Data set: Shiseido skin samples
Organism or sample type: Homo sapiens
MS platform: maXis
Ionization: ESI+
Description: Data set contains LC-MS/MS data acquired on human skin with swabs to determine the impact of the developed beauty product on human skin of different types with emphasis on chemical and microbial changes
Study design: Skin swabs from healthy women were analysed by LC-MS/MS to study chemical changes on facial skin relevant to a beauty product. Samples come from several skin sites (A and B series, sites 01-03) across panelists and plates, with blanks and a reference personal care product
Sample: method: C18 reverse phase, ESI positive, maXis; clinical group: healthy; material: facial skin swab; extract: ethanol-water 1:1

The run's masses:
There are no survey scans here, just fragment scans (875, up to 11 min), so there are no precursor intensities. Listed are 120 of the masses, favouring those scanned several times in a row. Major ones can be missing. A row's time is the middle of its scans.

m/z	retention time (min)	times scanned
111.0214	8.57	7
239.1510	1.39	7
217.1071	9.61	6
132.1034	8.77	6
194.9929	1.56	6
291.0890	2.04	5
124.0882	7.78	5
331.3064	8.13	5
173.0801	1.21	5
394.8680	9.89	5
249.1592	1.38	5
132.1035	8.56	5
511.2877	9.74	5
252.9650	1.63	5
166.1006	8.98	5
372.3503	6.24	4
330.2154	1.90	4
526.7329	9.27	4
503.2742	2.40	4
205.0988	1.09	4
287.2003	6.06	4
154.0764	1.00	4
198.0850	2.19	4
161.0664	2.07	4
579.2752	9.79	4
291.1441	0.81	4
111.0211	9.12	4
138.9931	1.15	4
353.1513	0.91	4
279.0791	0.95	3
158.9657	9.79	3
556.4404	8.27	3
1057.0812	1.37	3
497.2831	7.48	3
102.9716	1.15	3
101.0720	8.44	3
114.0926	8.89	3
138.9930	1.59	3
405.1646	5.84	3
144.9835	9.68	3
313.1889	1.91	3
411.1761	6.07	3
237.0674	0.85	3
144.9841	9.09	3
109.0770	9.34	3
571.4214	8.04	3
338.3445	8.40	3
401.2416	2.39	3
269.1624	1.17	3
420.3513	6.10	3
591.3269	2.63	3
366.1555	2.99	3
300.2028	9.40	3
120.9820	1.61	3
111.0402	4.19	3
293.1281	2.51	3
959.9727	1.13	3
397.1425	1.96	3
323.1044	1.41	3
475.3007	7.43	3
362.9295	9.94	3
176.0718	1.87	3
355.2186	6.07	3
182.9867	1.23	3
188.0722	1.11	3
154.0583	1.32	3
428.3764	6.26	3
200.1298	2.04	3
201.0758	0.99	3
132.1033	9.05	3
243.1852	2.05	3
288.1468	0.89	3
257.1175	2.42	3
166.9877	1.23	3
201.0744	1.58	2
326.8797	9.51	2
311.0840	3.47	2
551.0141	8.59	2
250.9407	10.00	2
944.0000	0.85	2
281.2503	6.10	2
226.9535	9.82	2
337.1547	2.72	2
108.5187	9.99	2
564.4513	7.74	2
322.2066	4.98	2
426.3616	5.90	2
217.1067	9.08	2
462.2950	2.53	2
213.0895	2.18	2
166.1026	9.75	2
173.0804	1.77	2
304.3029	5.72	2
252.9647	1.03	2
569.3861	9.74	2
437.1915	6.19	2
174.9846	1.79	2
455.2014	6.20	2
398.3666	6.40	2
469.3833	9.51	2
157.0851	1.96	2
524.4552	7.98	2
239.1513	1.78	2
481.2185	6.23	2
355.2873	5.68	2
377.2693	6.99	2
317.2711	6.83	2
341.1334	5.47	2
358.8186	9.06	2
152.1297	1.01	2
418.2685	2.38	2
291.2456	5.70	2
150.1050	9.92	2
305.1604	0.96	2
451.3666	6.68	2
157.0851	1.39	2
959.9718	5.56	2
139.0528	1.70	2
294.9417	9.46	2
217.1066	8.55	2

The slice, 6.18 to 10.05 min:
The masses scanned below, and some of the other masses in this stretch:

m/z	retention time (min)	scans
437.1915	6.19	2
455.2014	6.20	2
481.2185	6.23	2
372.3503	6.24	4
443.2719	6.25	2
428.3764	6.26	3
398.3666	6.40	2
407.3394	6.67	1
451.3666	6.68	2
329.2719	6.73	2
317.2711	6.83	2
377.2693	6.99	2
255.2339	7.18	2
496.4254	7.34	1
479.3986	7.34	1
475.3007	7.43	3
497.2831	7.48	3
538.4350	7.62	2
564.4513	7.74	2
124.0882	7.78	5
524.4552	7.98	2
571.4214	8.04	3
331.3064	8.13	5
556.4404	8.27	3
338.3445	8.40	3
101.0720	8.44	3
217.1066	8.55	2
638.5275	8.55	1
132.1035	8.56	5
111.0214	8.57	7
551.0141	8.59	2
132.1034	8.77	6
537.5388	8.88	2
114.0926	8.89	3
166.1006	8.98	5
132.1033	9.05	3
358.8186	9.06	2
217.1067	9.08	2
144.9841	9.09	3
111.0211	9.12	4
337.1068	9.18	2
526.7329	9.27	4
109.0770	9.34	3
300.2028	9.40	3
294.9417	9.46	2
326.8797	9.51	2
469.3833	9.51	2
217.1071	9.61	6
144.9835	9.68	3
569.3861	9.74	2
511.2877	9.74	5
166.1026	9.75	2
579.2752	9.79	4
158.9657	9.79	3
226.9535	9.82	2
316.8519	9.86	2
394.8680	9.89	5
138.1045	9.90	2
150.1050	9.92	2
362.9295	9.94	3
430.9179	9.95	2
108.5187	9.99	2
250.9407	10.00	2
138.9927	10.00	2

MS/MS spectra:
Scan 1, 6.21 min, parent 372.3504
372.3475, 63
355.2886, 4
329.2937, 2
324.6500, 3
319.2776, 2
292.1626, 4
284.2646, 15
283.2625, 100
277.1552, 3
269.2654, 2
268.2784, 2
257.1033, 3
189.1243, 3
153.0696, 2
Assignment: Tentative composition C22H46NO3+. This scan alone may not settle the call.
Ranked candidates for C22H46NO3 [M]+:
  2-hexadecanoyloxyethyl-(2-hydroxyethyl)-dimethylazanium, CCCCCCCCCCCCCCCC(=O)OCC[N+](C)(C)CCO: 31%
  other: 69%
Peaks:
  283.2625 C18H35O2+ (loss of C4H11NO)
  372.3475 C22H46NO3+ (precursor)

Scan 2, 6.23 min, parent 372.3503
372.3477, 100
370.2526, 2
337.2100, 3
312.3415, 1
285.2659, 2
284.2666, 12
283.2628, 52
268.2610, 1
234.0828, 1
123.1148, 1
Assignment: Tentatively 2-hexadecanoyloxyethyl-(2-hydroxyethyl)-dimethylazanium, CCCCCCCCCCCCCCCC(=O)OCC[N+](C)(C)CCO or a related isomer (C22H46NO3, [M]+). Class: Organonitrogen compounds.
Peaks:
  283.2628 C18H35O2+ (loss of C4H11NO)
  372.3477 C22H46NO3+ (precursor)

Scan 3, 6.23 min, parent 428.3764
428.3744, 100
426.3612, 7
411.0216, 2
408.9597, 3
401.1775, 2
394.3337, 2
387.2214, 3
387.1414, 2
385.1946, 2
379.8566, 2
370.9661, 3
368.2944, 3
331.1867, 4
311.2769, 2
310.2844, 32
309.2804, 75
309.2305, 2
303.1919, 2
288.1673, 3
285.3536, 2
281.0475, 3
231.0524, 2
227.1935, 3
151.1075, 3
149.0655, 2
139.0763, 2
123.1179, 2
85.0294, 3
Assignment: Ion formula C25H50NO4+; adduct and structure open.
Peaks:
  309.2804 C20H37O2+ (loss of C5H13NO2)
  428.3744 C25H50NO4+ (precursor)

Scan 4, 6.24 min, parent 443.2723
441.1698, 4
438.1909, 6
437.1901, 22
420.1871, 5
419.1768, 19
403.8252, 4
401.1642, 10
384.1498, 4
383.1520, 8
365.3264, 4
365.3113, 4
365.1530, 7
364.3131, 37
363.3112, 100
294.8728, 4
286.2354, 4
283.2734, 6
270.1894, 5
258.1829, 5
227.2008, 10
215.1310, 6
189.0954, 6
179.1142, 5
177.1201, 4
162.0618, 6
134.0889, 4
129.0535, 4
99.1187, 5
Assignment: Tentative composition C20H43O8S+. This scan alone may not settle the call.
Ranked candidates for C20H42O8S [M+H]+:
  CCCCCCCCCCCCOCCOCCOCCOCCOS(=O)(=O)O: 31%
  other: 69%
Peaks:
  99.1187 C7H15+
  129.0535 C6H9O3+
  189.0954 C9H17O2S+
  227.2008 C14H27O2+
  363.3112 C20H43O5+ (loss of SO3)

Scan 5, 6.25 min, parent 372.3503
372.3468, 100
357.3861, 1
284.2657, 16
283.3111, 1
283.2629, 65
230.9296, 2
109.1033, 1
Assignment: Tentative composition C22H46NO3+. This scan alone may not settle the call.
Peaks:
  283.2629 C18H35O2+ (loss of C4H11NO)
  372.3468 C22H46NO3+ (precursor)

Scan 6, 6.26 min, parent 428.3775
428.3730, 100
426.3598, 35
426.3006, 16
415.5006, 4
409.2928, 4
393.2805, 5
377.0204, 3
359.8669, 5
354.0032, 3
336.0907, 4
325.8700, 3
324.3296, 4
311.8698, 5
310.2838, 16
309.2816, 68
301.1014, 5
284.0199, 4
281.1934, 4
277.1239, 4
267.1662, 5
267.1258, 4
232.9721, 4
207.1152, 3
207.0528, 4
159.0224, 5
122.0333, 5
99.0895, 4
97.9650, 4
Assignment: Ion formula C25H50NO4+; adduct and structure open. This scan alone may not settle the call.
Peaks:
  309.2816 C20H37O2+ (loss of C5H13NO2)
  324.3296 C21H42NO+ (loss of C4H8O3)
  428.3730 C25H50NO4+ (precursor)

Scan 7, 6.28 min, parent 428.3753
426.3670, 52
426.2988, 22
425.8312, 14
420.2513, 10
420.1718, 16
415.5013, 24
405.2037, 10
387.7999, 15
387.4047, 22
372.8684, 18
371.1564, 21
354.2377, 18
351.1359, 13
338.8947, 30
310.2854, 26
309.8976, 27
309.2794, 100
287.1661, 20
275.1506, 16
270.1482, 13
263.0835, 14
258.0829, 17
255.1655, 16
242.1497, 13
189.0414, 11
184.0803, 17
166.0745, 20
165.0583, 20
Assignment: Tentative composition C25H50NO4+. Much of the strong signal is not assigned to this ion.

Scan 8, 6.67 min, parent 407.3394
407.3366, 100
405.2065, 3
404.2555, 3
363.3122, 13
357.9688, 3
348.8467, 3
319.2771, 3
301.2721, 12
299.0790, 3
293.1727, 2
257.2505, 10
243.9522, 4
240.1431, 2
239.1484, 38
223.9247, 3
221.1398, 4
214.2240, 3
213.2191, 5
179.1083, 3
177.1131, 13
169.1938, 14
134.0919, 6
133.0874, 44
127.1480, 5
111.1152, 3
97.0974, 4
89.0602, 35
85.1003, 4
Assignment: Formula C22H46O6, ion [M+H]+. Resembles Laureth-5 (CCCCCCCCCCCCOCCOCCOCCOCCOCCO) but not peak for peak; possibly an isomer. Chain, branch and double-bond positions are not determined. Compound class: Organic oxygen compounds / Organooxygen compounds.
Peaks:
  85.1003 C6H13+
  111.1152 C8H15+
  127.1480 C9H19+
  169.1938 C12H25+
  239.1484 C10H23O6+ (loss of C12H24)
  407.3366 C22H47O6+ (precursor)

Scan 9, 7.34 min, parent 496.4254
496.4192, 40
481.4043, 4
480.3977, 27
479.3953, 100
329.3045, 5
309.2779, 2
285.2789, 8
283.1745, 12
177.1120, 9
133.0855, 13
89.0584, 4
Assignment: Tentatively 3,6,9,12,15,18-Hexaoxadotriacontan-1-ol, CCCCCCCCCCCCCCOCCOCCOCCOCCOCCOCCO or a related isomer (C26H54O7, [M+NH4]+). Class: Organooxygen compounds.
Peaks:
  283.1745 C12H27O7+
  479.3953 C26H55O7+ (loss of NH3)
  496.4192 C26H58NO7+ (precursor)

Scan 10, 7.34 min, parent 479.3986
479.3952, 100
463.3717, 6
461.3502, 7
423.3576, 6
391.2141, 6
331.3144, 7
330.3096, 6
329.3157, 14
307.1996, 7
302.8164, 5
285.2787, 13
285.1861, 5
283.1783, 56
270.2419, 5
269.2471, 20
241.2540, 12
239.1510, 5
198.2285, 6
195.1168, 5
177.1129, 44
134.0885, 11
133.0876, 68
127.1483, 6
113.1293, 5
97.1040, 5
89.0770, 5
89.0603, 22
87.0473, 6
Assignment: Comes out with scan 9, and the two masses fit one molecule, C26H54O7, as [M+NH4]+ there and [M+H]+ here. The ion is then C26H55O7+.
Ranked candidates for C26H54O7 [M+H]+:
  3,6,9,12,15,18-Hexaoxadotriacontan-1-ol, CCCCCCCCCCCCCCOCCOCCOCCOCCOCCOCCO: 13%
  CCCCCCCCCCOCCOCCOCCOCCOCCOCCOCCCC: 4%
  CCCCCCCCCCOCCOCCOCCOCCOCCOCCCCCCO: 3%
  CCCCCCCCCCCCCCC(O)COCCOCCOCCOCCOCCO: 3%
  other: 77%
Peaks:
  127.1483 C9H19+
  239.1510 C10H23O6+
  241.2540 C16H33O+
  283.1783 C12H27O7+ (loss of C14H28)
  285.2787 C18H37O2+ (loss of C8H18O5)
  479.3952 C26H55O7+ (precursor)

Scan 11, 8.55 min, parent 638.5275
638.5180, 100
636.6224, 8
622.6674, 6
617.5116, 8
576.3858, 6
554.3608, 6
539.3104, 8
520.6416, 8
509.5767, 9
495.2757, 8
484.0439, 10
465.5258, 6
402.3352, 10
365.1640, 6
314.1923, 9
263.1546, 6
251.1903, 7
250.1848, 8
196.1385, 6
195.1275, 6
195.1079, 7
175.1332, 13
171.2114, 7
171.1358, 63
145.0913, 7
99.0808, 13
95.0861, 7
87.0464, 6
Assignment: Fragments with one fitting formula: 171.2114 C12H27+, 95.0861 C7H11+.

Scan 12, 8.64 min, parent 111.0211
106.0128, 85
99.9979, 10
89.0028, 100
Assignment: Tentative composition C2H8O3P+. This scan alone may not settle the call.

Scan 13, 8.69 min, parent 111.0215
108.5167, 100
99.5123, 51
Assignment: Tentative composition C2H8O3P+. This scan alone may not settle the call. Much of the strong signal is not assigned to this ion.

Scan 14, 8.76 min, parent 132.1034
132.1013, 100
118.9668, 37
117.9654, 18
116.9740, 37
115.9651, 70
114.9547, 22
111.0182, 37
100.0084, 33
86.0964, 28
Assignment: Tentative composition C6H14NO2+. This scan alone may not settle the call. Much of the strong signal is not assigned to this ion.

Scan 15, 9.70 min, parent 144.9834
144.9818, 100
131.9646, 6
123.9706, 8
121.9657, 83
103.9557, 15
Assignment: Ion formula C5H2N2NaS+; adduct and structure open. This scan alone may not settle the call.

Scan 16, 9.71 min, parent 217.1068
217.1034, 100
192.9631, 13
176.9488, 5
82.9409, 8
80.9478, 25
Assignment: Reads as inorganic or metal-containing ion. This scan alone may not settle the call.

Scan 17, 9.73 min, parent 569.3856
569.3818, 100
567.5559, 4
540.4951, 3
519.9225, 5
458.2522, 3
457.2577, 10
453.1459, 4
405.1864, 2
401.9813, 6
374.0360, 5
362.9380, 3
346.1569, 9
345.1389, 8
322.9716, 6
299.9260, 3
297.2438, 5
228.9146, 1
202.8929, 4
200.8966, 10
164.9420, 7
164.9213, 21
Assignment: Ion formula C33H54NaO6+; adduct and structure open. Another ion of the same compound would help confirm this.

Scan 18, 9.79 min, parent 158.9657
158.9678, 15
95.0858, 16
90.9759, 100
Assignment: Reads as salt cluster ion. This scan alone may not settle the call.

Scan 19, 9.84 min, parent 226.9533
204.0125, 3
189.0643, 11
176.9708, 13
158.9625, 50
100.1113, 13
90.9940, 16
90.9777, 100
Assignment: Reads as salt cluster ion. This scan alone may not settle the call.

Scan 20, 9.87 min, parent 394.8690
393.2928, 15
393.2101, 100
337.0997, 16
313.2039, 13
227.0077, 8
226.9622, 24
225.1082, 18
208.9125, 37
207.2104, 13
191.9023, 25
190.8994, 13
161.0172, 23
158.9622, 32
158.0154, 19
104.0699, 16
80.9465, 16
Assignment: Reads as inorganic or metal-containing ion. This scan alone may not settle the call.

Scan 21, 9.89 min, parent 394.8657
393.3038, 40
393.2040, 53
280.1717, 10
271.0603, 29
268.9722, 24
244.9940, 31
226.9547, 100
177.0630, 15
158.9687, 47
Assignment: Probably not a sample metabolite as such: salt cluster ion, C3H7O8Cl2Na5K+.

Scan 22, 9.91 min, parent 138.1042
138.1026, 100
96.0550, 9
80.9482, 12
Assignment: Tentative composition C7H12N3+. This scan alone may not settle the call.

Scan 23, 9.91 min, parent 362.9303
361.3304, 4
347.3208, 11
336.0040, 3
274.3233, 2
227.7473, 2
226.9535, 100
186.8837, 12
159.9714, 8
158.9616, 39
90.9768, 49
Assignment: Probably not a sample metabolite as such: salt cluster ion, C2H9O10SNa6+.

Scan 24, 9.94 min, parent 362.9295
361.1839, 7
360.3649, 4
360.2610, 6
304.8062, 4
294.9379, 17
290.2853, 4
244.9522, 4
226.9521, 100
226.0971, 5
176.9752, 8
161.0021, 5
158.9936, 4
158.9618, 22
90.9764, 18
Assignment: Reads as salt cluster ion. This scan alone may not settle the call.

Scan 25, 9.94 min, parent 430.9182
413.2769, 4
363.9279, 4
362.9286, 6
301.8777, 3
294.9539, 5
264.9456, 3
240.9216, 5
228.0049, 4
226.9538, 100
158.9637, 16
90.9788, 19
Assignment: Reads as inorganic or metal-containing ion.

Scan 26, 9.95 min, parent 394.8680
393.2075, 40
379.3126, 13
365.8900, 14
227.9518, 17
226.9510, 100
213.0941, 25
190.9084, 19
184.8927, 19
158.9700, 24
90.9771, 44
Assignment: Reads as inorganic or metal-containing ion. This scan alone may not settle the call.

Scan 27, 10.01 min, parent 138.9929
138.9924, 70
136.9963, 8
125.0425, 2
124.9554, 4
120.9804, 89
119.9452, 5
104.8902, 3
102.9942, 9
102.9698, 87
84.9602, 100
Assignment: Probably not a sample metabolite as such: calcium adduct ion, CaCH7O5+.

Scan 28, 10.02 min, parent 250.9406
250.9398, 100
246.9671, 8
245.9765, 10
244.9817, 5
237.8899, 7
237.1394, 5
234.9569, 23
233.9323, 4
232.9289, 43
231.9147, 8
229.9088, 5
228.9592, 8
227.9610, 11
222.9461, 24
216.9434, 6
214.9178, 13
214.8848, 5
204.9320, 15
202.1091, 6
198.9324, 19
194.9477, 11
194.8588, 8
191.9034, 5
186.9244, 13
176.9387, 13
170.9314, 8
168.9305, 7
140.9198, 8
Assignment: Reads as inorganic or metal-containing ion.

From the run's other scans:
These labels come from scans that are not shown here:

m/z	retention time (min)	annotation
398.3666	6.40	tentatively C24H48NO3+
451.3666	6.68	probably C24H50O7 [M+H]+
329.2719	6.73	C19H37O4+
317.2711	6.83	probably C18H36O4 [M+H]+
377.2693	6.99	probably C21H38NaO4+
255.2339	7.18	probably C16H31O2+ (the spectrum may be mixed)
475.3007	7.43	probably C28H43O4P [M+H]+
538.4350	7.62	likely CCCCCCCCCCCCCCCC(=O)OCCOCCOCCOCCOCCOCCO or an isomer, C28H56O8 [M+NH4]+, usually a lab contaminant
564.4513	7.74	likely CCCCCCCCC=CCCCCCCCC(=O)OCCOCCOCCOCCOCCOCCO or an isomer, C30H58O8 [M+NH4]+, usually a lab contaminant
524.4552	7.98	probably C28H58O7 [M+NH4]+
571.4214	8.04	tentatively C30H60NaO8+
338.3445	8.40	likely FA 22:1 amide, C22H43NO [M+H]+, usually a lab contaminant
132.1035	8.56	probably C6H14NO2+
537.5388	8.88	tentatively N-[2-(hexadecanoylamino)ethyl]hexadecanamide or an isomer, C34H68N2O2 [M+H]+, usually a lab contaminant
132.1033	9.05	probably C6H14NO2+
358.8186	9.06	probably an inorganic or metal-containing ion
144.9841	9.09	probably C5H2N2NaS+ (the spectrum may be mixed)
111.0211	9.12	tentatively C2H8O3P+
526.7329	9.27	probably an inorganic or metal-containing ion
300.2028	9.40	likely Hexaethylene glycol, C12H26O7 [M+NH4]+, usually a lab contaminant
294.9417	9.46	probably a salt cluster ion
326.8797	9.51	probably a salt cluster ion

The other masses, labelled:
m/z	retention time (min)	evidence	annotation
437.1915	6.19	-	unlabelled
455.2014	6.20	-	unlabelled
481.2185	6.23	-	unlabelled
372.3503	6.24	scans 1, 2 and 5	tentatively 2-hexadecanoyloxyethyl-(2-hydroxyethyl)-dimethylazanium or an isomer, C22H46NO3 [M]+
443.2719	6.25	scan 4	tentatively C20H43O8S+
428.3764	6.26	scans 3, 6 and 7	C25H50NO4+
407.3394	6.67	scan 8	tentatively Laureth-5 or an isomer, C22H46O6 [M+H]+, usually a lab contaminant
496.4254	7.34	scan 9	tentatively 3,6,9,12,15,18-Hexaoxadotriacontan-1-ol or an isomer, C26H54O7 [M+NH4]+, usually a lab contaminant
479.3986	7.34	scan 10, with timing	probably [M+H]+ of the molecule that gives 496.4254 (tentatively 3,6,9,12,15,18-Hexaoxadotriacontan-1-ol or an isomer), usually a lab contaminant
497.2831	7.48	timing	probably [M+Na]+ of the molecule that gives 475.3007 (C28H43O4P)
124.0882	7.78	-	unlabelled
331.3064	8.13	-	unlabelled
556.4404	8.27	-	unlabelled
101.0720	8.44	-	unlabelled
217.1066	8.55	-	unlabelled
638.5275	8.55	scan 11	unlabelled
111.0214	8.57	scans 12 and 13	tentatively C2H8O3P+
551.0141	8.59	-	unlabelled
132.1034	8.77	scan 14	tentatively C6H14NO2+ (the spectrum may be mixed)
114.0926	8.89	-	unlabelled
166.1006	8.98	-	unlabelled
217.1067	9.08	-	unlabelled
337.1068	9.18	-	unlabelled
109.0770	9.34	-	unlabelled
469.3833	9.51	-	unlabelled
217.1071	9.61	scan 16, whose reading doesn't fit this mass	unlabelled
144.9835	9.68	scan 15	probably C5H2N2NaS+
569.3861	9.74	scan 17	probably C33H54NaO6+
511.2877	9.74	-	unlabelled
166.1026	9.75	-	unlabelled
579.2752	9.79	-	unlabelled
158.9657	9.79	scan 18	probably a salt cluster ion
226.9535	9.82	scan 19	probably a salt cluster ion
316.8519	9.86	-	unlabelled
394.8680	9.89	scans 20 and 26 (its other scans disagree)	probably an inorganic or metal-containing ion
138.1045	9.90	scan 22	tentatively C7H12N3+
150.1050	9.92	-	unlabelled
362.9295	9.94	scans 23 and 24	probably a salt cluster ion
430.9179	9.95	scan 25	probably an inorganic or metal-containing ion
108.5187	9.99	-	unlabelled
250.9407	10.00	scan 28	probably an inorganic or metal-containing ion
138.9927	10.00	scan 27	probably a calcium adduct ion

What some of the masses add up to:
- At 7.34 min, 2 masses probably come from one molecule, tentatively 3,6,9,12,15,18-Hexaoxadotriacontan-1-ol or an isomer (C26H54O7), usually a lab contaminant: 496.4254 [M+NH4]+ and 479.3986 [M+H]+.
- At 7.43 min, 2 masses probably come from one molecule, C28H43O4P: 475.3007 [M+H]+ and 497.2831 [M+Na]+.